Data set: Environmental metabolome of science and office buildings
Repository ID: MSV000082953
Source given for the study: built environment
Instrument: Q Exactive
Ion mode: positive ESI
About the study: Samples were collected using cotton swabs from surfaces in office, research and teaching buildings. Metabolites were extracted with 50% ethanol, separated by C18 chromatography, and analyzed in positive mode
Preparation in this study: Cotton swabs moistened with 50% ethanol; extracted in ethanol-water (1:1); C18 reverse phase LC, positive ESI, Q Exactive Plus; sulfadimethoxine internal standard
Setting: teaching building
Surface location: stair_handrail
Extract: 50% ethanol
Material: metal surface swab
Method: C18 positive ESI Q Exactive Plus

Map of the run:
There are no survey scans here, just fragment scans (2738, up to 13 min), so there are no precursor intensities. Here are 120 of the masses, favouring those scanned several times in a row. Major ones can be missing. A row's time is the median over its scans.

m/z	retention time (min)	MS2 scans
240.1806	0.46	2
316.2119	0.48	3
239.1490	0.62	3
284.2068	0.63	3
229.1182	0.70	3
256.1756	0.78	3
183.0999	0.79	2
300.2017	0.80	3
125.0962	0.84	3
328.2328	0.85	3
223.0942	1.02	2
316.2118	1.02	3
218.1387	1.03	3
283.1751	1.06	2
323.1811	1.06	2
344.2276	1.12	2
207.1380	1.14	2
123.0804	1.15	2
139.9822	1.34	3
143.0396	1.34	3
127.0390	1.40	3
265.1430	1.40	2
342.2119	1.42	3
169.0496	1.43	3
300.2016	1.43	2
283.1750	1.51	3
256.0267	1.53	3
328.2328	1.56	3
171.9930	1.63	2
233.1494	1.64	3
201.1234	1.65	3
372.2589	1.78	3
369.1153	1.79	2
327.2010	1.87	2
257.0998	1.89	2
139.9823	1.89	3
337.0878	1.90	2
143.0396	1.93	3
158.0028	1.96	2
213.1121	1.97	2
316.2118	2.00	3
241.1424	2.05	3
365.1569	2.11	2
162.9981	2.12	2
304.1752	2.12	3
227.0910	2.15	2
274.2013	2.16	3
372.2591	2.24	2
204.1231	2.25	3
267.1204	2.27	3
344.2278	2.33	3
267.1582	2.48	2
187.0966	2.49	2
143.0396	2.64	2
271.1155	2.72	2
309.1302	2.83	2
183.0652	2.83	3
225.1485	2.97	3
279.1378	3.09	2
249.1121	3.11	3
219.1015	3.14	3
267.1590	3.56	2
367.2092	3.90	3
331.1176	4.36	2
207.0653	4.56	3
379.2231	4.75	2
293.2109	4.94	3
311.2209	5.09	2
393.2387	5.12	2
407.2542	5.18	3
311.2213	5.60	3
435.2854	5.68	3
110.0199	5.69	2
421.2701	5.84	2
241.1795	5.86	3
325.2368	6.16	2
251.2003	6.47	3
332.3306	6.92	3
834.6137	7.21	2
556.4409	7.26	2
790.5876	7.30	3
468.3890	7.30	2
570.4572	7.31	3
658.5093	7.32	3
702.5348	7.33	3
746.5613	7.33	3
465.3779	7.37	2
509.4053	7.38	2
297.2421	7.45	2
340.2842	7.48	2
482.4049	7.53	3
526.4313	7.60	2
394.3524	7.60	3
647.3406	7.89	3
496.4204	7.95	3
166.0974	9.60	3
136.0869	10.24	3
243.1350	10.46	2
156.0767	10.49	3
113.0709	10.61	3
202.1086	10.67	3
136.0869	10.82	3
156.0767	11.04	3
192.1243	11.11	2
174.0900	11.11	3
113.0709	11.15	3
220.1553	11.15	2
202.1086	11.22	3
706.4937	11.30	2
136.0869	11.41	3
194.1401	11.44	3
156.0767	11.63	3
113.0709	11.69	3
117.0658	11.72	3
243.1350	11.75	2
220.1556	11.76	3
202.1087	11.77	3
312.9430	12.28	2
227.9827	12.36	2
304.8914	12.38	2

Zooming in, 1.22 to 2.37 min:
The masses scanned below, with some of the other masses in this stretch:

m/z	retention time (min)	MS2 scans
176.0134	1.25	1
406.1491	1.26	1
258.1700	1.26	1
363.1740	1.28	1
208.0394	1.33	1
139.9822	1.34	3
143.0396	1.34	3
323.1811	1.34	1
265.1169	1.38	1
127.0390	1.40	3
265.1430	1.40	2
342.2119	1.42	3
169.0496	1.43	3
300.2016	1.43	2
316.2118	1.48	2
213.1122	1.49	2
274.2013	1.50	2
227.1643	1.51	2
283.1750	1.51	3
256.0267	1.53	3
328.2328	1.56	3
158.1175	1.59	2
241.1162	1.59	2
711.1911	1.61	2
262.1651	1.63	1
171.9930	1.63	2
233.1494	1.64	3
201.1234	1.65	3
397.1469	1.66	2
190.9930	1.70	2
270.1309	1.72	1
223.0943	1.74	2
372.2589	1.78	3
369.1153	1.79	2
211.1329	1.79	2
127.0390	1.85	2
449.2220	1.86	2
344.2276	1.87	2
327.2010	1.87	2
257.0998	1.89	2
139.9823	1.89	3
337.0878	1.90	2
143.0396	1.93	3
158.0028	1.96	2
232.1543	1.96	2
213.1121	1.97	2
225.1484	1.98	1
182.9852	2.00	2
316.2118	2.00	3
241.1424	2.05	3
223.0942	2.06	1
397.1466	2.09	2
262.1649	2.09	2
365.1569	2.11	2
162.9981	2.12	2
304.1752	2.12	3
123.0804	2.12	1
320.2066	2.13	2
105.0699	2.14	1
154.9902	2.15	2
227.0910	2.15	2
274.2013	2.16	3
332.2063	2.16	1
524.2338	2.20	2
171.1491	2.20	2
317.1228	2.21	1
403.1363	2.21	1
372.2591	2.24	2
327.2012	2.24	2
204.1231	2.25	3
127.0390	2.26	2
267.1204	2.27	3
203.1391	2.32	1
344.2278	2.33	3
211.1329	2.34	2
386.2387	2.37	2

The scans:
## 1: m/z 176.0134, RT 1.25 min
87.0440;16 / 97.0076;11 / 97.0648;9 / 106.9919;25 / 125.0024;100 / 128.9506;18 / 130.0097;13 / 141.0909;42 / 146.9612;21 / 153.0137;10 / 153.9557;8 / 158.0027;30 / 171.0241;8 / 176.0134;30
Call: Mass differences fit H2O to 158.0027.

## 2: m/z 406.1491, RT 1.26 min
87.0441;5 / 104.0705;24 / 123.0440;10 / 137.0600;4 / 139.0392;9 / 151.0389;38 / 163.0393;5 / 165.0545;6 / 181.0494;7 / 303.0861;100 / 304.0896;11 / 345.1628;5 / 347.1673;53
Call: Likely formula C20H23NO8 ([M+H]+, ion C20H24NO8+).
Peaks: 87.0441 = C4H7O2+; 104.0705 = C4H10NO2+; 123.0440 = C7H7O2+; 137.0600 = C8H9O2+; 139.0392 = C7H7O3+; 151.0389 = C8H7O3+; 163.0393 = C9H7O3+; 165.0545 = C9H9O3+; 181.0494 = C9H9O4+; 303.0861 = C16H15O6+
Structure candidates for C20H23NO8 [M+H]+, most likely first: O=C(O)CCCNCc1c(O)cc(O)c2c1OC(c1ccc(O)c(O)c1)C(O)C2 (in silico), p=14%; none of these, p=86%

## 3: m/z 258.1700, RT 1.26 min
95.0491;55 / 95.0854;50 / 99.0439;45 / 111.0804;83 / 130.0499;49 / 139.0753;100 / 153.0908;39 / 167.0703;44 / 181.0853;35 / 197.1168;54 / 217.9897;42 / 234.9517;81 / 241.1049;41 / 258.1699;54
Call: Tentative composition C13H24NO4+.
Peaks: 95.0491 = C6H7O+; 95.0854 = C7H11+; 99.0439 = C5H7O2+; 111.0804 = C7H11O+; 130.0499 = C5H8NO3+; 139.0753 = C8H11O2+; 153.0908 = C9H13O2+; 181.0853 = C10H13O3+; 197.1168 = C11H17O3+ (loss of C2H7NO); 258.1699 = C13H24NO4+ (precursor)

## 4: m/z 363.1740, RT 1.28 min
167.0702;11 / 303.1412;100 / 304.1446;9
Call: Formula candidates: C19H27N2O3S+, score 0.14.

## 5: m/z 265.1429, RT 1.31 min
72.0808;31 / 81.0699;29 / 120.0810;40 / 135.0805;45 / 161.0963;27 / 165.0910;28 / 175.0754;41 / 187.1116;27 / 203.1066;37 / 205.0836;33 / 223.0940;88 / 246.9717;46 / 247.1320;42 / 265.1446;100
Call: Mass differences fit H2O to 247.1320. Small ions: 135.0805 C9H11O+, 120.0810 C8H10N+, 81.0699 C6H9+, 72.0808 C4H10N+. Often a marker: 120.0810 (phenylalanine immonium); isomers are possible.

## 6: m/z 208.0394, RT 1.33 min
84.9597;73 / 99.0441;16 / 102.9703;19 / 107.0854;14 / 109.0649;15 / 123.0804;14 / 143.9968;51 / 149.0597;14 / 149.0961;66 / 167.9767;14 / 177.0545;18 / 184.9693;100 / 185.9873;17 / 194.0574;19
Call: Not annotated.

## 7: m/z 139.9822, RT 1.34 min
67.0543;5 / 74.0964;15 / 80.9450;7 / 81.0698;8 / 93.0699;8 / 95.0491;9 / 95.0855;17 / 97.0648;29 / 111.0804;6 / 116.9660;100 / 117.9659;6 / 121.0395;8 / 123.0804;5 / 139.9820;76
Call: Unassigned.

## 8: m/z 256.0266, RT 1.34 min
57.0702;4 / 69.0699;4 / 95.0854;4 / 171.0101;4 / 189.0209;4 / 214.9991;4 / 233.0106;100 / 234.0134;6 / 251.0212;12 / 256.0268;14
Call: Likely iron adduct ion: FeC9H14NO4+.

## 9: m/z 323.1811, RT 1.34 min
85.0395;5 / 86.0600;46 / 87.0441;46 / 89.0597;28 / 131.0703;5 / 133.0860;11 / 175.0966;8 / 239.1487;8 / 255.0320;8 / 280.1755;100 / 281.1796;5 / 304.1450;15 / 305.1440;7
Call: Mass differences fit HNCO to 280.1755. Small ions: 133.0860 C6H13O3+, 89.0597 C4H9O2+, 87.0441 C4H7O2+, 86.0600 C4H8NO+. Often a marker: 89.0597 (polyethylene glycol unit); isomers are possible. Formula candidates: C13H27N2O7+, score 0.30.

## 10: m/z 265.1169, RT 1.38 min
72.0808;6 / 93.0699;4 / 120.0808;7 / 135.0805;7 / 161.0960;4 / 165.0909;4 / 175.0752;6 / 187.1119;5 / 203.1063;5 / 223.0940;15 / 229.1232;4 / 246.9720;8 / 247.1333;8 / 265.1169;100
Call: Tentative composition C13H17N2O4+. This scan alone may not settle the call.
Peaks: 72.0808 = C4H10N+; 93.0699 = C7H9+; 120.0808 = C8H10N+; 135.0805 = C9H11O+; 161.0960 = C11H13O+; 165.0909 = C10H13O2+; 175.0752 = C11H11O2+ (loss of C2H6N2O2); 265.1169 = C13H17N2O4+ (precursor)
Structure candidates for C13H16N2O4 [M+H]+, most likely first: Phenylacetylglutamine, NC(=O)CCC(NC(=O)Cc1ccccc1)C(=O)O, p=35%; none of these, p=65%

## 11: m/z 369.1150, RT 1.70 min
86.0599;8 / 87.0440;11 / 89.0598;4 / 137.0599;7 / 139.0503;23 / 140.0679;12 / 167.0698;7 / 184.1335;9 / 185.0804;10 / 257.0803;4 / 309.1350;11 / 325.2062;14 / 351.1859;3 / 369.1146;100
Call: Composition C15H22NaO9+; not identified further. This scan alone may not settle the call.

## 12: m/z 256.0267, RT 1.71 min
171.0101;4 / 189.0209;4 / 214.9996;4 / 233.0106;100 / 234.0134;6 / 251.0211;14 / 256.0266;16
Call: Likely iron adduct ion: FeC9H14NO4+.

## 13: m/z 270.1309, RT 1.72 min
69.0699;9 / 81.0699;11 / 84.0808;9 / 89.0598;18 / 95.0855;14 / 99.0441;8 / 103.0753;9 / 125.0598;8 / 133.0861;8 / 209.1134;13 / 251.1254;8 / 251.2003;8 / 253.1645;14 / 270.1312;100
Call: Tentative composition C11H21NNaO5+. This ion alone may not settle the call.
Peaks: 69.0699 = C5H9+; 81.0699 = C6H9+; 84.0808 = C5H10N+; 89.0598 = C4H9O2+; 95.0855 = C7H11+; 99.0441 = C5H7O2+; 103.0753 = C5H11O2+; 125.0598 = C7H9O2+; 133.0861 = C6H13O3+; 270.1312 = C11H21NNaO5+ (precursor)

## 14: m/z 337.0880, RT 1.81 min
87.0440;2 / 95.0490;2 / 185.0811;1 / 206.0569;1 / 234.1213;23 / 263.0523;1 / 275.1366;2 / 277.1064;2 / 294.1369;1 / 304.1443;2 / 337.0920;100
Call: Small ions: 95.0490 C6H7O+, 87.0440 C4H7O2+.

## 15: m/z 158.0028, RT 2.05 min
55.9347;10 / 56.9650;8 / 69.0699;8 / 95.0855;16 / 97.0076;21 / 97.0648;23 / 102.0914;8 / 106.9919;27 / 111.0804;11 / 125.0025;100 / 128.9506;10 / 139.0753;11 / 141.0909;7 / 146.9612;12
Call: Not annotated.

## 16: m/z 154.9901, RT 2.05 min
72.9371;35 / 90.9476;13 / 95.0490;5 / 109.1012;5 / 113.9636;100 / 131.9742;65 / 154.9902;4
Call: Reads as inorganic or metal-containing ion.

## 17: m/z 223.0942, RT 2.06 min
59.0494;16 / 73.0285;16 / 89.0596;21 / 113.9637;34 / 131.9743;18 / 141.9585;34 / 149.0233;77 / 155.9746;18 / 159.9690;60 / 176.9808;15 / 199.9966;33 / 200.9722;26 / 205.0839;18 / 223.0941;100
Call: Composition C10H16NaO4+; not identified further. This ion alone may not settle the call. Much of the strong signal is not assigned to this ion.

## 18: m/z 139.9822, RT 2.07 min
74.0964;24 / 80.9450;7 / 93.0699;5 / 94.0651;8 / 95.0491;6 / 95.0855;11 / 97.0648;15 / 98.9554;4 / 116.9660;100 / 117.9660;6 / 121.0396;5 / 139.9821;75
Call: No confident match or formula.

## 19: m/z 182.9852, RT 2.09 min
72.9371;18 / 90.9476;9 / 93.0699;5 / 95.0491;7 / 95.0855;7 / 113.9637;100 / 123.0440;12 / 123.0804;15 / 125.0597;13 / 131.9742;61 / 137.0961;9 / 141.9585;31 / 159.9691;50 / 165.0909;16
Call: Likely iron adduct ion: FeC5H7N2O2+. This scan alone may not settle the call.

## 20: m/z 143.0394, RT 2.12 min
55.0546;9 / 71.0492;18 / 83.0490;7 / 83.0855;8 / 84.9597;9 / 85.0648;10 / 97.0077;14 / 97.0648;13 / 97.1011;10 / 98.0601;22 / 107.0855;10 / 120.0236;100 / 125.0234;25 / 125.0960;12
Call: Small ions: 98.0601 C5H8NO+, 97.0648 C6H9O+, 83.0490 C5H7O+, 71.0492 C4H7O+, 55.0546 C4H7+.

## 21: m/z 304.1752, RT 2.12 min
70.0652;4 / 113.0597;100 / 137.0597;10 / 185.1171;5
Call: [M+NH4]+ of C14H22O6, probably C=C(C)C(=O)OCCOCCOCCOC(=O)C(=C)C. Class: Carboxylic acids and derivatives.
Peaks: 113.0597 = C6H9O2+ (piece *CCOC(=O)C(=C)C); 137.0597 = C8H9O2+; 185.1171 = C10H17O3+
Structure candidates for C14H22O6 [M+NH4]+, most likely first: C=C(C)C(=O)OCCOCCOCCOC(=O)C(=C)C, p=74%; none of these, p=26%

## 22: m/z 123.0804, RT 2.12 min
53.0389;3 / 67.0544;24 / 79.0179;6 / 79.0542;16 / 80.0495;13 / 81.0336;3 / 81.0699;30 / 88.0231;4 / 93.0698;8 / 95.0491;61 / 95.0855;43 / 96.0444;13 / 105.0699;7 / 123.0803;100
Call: Likely formula C8H10O ([M+H]+, ion C8H11O+).
Peaks: 53.0389 = C4H5+ (loss of C4H6O); 67.0544 = C5H7+ (loss of C3H4O); 79.0179 = C5H3O+ (loss of C3H8); 79.0542 = C6H7+ (loss of C2H4O); 81.0336 = C5H5O+ (loss of C3H6); 81.0699 = C6H9+ (loss of C2H2O); 93.0698 = C7H9+ (loss of CH2O); 95.0491 = C6H7O+ (loss of C2H4); 95.0855 = C7H11+ (loss of CO); 105.0699 = C8H9+ (loss of H2O); 123.0803 = C8H11O+ (precursor)

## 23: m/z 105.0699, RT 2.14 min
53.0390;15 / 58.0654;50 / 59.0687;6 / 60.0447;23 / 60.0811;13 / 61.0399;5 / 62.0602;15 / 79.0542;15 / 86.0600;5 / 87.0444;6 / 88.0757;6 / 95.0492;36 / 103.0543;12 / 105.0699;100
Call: Tentative composition C8H9+. This scan alone may not settle the call.

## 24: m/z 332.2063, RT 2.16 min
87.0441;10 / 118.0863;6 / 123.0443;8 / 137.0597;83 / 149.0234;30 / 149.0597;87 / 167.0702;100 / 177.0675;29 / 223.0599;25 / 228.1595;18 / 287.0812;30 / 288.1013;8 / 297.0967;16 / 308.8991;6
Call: Likely formula C16H26O6 ([M+NH4]+, ion C16H30NO6+). This scan alone may not settle the call.
Peaks: 87.0441 = C4H7O2+; 123.0443 = C7H7O2+; 137.0597 = C8H9O2+; 149.0234 = C8H5O3+; 149.0597 = C9H9O2+; 167.0702 = C9H11O3+; 228.1595 = C12H22NO3+

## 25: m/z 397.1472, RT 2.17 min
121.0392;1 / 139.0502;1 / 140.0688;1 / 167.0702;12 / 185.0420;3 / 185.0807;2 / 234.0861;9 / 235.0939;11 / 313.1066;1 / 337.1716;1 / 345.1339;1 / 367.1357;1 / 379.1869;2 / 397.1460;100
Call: [M+Na]+ of C17H26O9; a weak lead is Dihydrosyringin, COc1cc(CCCO)cc(OC)c1OC1OC(CO)C(O)C(O)C1O or something close to it.
Peaks: 167.0702 = C9H11O3+; 185.0420 = C6H10NaO5+; 185.0807 = C9H13O4+; 234.0861 = C11H15NaO4+•; 235.0939 = C11H16NaO4+; 367.1357 = C16H24NaO8+ (loss of CH2O); 397.1460 = C17H26NaO9+ (precursor)
Structure candidates for C17H26O9 [M+Na]+, most likely first: Dihydrosyringin, COc1cc(CCCO)cc(OC)c1OC1OC(CO)C(O)C(O)C1O, p=41%; none of these, p=59%

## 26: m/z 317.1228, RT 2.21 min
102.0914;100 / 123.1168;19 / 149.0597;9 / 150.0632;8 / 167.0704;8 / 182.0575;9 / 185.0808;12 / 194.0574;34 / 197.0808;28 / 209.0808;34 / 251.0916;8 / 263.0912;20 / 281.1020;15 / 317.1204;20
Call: Likely formula C14H20O8 ([M+H]+, ion C14H21O8+).
Peaks: 123.1168 = C9H15+; 149.0597 = C9H9O2+; 167.0704 = C9H11O3+; 185.0808 = C9H13O4+; 194.0574 = C10H10O4+•; 197.0808 = C10H13O4+; 209.0808 = C11H13O4+; 251.0916 = C13H15O5+; 263.0912 = C14H15O5+ (loss of 3 H2O); 281.1020 = C14H17O6+ (loss of 2 H2O); 317.1204 = C14H21O8+ (precursor)

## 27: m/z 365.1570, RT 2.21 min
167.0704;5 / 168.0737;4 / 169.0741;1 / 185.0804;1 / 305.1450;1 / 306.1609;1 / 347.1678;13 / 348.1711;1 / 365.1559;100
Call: Tentative composition C14H30KO8+. This ion alone may not settle the call.

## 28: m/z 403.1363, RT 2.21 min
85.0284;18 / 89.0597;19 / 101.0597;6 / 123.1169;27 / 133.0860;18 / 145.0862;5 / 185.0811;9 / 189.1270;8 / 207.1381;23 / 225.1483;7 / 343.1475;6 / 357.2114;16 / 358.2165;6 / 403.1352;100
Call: Small ions: 145.0862 C7H13O3+, 133.0860 C6H13O3+, 123.1169 C9H15+, 101.0597 C5H9O2+, 89.0597 C4H9O2+, 85.0284 C4H5O2+. Often a marker: 133.0860 (polyethylene glycol unit), 89.0597 (polyethylene glycol unit); isomers are possible.

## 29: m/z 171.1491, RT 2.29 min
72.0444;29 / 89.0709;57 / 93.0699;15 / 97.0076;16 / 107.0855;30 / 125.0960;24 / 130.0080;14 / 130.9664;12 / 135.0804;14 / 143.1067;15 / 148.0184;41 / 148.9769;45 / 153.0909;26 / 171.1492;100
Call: Tentative composition C9H19N2O+. This scan alone may not settle the call.

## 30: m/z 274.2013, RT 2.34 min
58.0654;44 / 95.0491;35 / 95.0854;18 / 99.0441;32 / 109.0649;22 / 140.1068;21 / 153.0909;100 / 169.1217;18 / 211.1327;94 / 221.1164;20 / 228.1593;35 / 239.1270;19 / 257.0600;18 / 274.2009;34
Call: Tentative composition C14H28NO4+. This scan alone may not settle the call.
Peaks: 95.0491 = C6H7O+; 95.0854 = C7H11+; 99.0441 = C5H7O2+; 109.0649 = C7H9O+; 169.1217 = C10H17O2+; 211.1327 = C12H19O3+; 228.1593 = C12H22NO3+ (loss of C2H6O); 274.2009 = C14H28NO4+ (precursor)

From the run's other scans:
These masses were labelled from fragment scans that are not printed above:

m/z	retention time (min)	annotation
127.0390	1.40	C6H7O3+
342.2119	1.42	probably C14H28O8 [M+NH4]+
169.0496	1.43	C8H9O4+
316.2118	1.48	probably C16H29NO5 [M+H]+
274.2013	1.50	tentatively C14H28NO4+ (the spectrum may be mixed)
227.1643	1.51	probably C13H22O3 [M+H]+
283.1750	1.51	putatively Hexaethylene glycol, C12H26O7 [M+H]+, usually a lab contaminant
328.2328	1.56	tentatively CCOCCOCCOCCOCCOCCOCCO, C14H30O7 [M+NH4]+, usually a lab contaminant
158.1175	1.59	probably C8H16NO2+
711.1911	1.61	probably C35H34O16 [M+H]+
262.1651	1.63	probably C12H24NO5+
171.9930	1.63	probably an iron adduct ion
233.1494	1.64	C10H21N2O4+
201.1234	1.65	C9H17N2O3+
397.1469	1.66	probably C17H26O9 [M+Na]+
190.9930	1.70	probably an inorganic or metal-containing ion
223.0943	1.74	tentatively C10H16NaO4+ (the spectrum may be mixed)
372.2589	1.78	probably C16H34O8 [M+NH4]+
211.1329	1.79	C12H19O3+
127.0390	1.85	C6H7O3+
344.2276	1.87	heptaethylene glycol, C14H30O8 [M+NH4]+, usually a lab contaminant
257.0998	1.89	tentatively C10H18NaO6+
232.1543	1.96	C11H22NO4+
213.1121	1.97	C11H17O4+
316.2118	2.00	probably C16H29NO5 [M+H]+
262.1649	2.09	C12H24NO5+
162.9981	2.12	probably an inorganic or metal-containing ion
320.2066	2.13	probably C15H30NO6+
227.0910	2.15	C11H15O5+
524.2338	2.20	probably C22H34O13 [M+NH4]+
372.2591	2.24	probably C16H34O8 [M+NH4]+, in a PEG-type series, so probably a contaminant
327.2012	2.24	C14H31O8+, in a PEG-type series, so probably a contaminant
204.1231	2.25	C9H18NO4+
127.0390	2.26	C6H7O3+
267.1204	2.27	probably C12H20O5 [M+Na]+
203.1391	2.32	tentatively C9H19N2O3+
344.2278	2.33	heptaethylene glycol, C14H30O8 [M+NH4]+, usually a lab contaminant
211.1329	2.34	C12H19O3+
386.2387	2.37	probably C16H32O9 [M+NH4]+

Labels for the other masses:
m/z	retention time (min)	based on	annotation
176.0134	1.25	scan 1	unknown
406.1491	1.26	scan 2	probably C20H23NO8 [M+H]+
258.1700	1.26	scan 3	tentatively C13H24NO4+
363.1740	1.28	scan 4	unknown
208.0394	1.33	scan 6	unknown
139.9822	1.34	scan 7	unknown
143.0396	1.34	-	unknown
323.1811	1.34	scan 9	unknown
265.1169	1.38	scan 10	tentatively C13H17N2O4+
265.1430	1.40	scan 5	unknown
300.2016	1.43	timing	probably [M+NH4]+ of the molecule that gives 283.1750 (putatively Hexaethylene glycol), usually a lab contaminant
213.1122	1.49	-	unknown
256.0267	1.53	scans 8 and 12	probably an iron adduct ion
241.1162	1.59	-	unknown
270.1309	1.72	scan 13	tentatively C11H21NNaO5+
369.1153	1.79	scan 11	probably C15H22NaO9+
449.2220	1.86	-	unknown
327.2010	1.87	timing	probably [M+H]+ of the molecule that gives 344.2276 (heptaethylene glycol), usually a lab contaminant
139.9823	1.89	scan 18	unknown
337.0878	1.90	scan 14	unknown
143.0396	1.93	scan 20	unknown
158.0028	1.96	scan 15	unknown
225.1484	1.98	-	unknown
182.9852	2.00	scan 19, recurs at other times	probably an iron adduct ion (perhaps background, or a peak's tail)
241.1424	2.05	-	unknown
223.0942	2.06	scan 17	probably C10H16NaO4+ (the spectrum may be mixed)
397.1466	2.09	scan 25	tentatively Dihydrosyringin or an isomer, C17H26O9 [M+Na]+
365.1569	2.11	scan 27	tentatively C14H30KO8+
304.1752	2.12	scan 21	likely C=C(C)C(=O)OCCOCCOCCOC(=O)C(=C)C, C14H22O6 [M+NH4]+, usually a lab contaminant
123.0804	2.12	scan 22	probably C8H10O [M+H]+
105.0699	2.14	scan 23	tentatively C8H9+
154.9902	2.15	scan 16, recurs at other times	probably an inorganic or metal-containing ion (perhaps background, or a peak's tail)
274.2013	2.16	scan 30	tentatively C14H28NO4+
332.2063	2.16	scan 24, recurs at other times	probably C16H26O6 [M+NH4]+ (perhaps background, or a peak's tail)
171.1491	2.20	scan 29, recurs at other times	tentatively C9H19N2O+ (perhaps background, or a peak's tail)
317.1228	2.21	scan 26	probably C14H20O8 [M+H]+
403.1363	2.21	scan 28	unknown

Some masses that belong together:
- At 1.51 min, 2 masses probably come from one molecule, putatively Hexaethylene glycol (C12H26O7), usually a lab contaminant: 283.1750 [M+H]+ and 300.2016 [M+NH4]+.
- At 1.87 min, 2 masses probably come from one molecule, heptaethylene glycol (C14H30O8), usually a lab contaminant: 344.2276 [M+NH4]+ and 327.2010 [M+H]+.